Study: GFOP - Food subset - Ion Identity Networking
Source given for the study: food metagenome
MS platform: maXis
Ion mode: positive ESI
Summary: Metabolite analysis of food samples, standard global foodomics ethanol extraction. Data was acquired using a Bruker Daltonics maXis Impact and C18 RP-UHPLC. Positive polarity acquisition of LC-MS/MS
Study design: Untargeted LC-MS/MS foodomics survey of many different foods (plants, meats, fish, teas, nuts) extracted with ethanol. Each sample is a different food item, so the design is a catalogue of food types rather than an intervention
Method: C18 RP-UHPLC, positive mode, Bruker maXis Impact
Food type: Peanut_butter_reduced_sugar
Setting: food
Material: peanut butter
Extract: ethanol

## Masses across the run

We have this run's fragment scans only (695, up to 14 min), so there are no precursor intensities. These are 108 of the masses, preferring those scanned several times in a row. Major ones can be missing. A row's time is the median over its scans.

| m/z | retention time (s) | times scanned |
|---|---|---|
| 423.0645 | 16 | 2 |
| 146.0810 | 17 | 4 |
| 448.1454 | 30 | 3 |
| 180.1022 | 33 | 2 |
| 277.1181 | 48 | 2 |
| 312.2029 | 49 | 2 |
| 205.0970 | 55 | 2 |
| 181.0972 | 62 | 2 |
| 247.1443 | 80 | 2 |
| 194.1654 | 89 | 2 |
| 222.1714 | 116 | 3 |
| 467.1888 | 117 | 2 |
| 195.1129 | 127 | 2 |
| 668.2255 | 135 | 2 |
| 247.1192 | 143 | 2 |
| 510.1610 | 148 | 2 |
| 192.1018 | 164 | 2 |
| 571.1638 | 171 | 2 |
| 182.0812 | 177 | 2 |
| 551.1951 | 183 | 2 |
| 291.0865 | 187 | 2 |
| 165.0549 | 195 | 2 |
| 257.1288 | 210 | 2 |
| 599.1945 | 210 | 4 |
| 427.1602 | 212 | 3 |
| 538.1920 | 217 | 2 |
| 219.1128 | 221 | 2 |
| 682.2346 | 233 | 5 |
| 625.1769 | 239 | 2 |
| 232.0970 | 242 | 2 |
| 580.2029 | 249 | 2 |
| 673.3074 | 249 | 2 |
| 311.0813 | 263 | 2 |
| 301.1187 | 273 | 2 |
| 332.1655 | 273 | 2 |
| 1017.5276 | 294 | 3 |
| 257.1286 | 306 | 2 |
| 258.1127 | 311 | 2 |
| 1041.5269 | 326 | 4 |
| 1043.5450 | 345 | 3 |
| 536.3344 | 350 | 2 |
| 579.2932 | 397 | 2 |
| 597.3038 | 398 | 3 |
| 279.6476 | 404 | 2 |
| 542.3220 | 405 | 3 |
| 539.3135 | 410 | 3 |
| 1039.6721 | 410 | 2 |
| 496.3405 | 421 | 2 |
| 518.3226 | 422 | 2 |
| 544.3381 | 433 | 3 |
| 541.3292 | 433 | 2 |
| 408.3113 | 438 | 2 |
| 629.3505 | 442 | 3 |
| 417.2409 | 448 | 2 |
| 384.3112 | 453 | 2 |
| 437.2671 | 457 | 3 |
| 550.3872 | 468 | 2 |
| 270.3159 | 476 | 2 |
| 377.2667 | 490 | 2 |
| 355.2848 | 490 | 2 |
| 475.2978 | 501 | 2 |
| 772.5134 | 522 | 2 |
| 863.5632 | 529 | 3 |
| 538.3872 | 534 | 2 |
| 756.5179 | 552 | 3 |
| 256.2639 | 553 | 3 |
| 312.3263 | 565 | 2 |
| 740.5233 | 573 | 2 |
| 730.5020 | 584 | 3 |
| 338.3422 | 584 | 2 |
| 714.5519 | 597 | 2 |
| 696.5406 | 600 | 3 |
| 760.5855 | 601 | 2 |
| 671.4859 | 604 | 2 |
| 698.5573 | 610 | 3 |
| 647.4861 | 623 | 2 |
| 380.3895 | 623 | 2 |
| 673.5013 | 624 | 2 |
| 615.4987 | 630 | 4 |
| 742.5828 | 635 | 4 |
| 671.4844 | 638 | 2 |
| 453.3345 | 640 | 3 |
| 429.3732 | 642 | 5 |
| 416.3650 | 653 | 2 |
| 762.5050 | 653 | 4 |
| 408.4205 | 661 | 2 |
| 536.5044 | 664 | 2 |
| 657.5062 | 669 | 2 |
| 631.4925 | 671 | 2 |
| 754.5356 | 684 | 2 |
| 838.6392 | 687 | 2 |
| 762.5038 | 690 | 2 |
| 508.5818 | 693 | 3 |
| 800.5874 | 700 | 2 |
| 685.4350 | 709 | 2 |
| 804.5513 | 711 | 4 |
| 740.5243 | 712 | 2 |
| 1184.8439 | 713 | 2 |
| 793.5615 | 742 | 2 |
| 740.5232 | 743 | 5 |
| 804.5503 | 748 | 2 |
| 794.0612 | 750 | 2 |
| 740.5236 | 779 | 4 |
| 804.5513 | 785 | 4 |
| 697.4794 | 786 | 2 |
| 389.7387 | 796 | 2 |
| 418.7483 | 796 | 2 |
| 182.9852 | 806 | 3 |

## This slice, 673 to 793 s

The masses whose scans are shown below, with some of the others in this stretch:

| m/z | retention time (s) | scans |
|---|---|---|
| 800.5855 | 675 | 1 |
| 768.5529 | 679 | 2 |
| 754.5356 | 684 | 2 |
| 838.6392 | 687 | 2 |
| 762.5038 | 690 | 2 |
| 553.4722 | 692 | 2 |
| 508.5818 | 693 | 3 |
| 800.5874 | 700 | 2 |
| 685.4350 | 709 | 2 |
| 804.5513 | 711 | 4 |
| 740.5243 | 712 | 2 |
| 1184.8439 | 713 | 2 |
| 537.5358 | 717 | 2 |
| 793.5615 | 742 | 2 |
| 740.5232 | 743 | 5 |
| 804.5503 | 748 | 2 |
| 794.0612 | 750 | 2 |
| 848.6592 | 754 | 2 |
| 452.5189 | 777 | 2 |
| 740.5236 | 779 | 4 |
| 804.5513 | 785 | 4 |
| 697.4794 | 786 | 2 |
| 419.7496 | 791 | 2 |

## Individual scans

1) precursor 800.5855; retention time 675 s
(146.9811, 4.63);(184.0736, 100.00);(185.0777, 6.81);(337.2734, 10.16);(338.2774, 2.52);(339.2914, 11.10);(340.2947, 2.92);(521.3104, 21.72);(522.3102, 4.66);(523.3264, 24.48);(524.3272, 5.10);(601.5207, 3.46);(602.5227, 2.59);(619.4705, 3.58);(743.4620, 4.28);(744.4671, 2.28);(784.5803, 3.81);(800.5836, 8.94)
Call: Likely the lipid PC 36:3;O (C44H82NO9P, [M+H]+). Estimated probability 0.88.
Peak assignments: 184.0736 C5H15NO4P+ | 337.2734 C21H37O3+ | 339.2914 C24H37N+• | 800.5836 precursor

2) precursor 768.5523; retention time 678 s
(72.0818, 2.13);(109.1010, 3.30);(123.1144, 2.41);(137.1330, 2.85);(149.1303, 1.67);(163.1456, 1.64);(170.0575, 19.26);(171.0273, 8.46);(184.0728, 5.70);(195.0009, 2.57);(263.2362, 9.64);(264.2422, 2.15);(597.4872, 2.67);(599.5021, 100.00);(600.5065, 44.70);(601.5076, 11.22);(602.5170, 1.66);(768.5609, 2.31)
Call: Tentatively CCCCCC=CCC=CCCCCCCCC(=O)OCC(COP(=O)(O)OCCN(C)C)OC(=O)CCCCCCCC=CCC=CCCCCC or a related isomer (C43H78NO8P, [M+H]+). Estimated probability 0.62. Class: Glycerophospholipids.
Peak assignments: 170.0575 C4H13NO4P+ | 184.0728 C5H15NO4P+ | 263.2362 C18H31O+ | 599.5021 C39H67O4+ | 768.5609 precursor

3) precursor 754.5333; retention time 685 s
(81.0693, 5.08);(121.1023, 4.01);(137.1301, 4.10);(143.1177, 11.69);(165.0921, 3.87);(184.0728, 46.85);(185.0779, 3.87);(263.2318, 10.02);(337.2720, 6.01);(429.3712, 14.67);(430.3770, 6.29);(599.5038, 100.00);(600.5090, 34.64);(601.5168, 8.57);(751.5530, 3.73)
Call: Small ions: 143.1177 C7H15N2O+, 81.0693 C6H9+.

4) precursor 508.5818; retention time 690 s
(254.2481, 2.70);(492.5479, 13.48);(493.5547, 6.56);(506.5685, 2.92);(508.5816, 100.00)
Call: The ion is C35H74N+. Estimated probability 0.95.
Peak assignments: 492.5479 C34H70N+ loss of CH4 | 508.5816 precursor

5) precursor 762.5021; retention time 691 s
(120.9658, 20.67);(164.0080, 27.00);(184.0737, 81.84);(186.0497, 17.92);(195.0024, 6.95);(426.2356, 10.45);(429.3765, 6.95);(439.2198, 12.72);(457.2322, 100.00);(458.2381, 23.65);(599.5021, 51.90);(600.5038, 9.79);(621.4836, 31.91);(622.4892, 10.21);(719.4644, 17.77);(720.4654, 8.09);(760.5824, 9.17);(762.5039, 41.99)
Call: The ion is C41H74NNaO8P+. Estimated probability 0.94. Class: Glycerophospholipids.
Peak assignments: 164.0080 C2H8NNaO4P+ | 195.0024 C3H9NaO6P+ | 457.2322 C21H39NaO7P+ | 621.4836 C39H66NaO4+ | 719.4644 C39H69NaO8P+ loss of C2H5N | 762.5039 precursor

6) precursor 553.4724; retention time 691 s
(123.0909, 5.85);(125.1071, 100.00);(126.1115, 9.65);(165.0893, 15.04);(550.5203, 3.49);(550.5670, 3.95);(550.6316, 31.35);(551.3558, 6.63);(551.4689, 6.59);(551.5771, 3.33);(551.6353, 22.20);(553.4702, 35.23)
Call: Small ions: 125.1071 C7H13N2+, 123.0909 C7H11N2+.

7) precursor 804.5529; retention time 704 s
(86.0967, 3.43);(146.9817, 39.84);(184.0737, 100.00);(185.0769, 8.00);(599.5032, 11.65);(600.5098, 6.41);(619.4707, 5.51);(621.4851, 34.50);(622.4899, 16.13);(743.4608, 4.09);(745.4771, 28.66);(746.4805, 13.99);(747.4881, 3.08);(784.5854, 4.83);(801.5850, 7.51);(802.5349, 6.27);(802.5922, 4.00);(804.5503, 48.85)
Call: The ion is C44H80NNaO8P+. Estimated probability 0.98. Class: Glycerophospholipids.
Peak assignments: 146.9817 C2H5NaO4P+ | 599.5032 C39H67O4+ | 745.4771 C41H71NaO8P+ loss of C3H9N | 804.5503 precursor

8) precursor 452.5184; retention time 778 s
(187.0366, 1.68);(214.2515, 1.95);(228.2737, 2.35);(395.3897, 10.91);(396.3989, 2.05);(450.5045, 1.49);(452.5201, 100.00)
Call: Ion formula probably C31H66N+. This scan alone may not settle the call.

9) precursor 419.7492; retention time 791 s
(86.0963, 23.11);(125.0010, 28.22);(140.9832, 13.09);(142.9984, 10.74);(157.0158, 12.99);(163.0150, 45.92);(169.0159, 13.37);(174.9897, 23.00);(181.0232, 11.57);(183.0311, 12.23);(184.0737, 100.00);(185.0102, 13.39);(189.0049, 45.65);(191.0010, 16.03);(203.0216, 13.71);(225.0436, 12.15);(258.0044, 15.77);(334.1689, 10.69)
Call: Small ions: 86.0963 C5H12N+.

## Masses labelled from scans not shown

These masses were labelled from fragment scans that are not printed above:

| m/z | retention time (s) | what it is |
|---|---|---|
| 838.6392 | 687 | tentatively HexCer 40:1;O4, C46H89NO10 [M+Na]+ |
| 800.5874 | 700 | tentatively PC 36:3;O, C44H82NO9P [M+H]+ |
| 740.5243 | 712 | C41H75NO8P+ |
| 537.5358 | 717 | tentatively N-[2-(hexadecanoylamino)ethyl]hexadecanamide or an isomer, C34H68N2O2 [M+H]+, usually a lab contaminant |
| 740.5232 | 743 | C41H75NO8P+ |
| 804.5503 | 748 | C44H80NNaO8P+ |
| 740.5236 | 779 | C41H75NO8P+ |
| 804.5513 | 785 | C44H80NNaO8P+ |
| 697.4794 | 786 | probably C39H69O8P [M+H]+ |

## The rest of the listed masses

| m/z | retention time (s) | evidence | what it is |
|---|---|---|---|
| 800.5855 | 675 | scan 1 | likely PC 36:3;O, C44H82NO9P [M+H]+ |
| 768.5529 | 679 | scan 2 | tentatively CCCCCC=CCC=CCCCCCCCC(=O)OCC(COP(=O)(O)OCCN(C)C)OC(=O)CCCCCCCC=CCC=CCCCCC or an isomer, C43H78NO8P [M+H]+ |
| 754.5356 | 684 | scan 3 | unknown |
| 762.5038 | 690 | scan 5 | C41H74NNaO8P+ |
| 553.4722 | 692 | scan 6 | unknown |
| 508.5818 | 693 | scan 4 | C35H74N+ |
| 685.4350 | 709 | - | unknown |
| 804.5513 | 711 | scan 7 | C44H80NNaO8P+ |
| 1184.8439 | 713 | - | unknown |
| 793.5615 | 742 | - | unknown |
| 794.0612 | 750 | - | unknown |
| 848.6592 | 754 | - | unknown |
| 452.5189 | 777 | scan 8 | tentatively C31H66N+ |
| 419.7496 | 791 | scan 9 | unknown |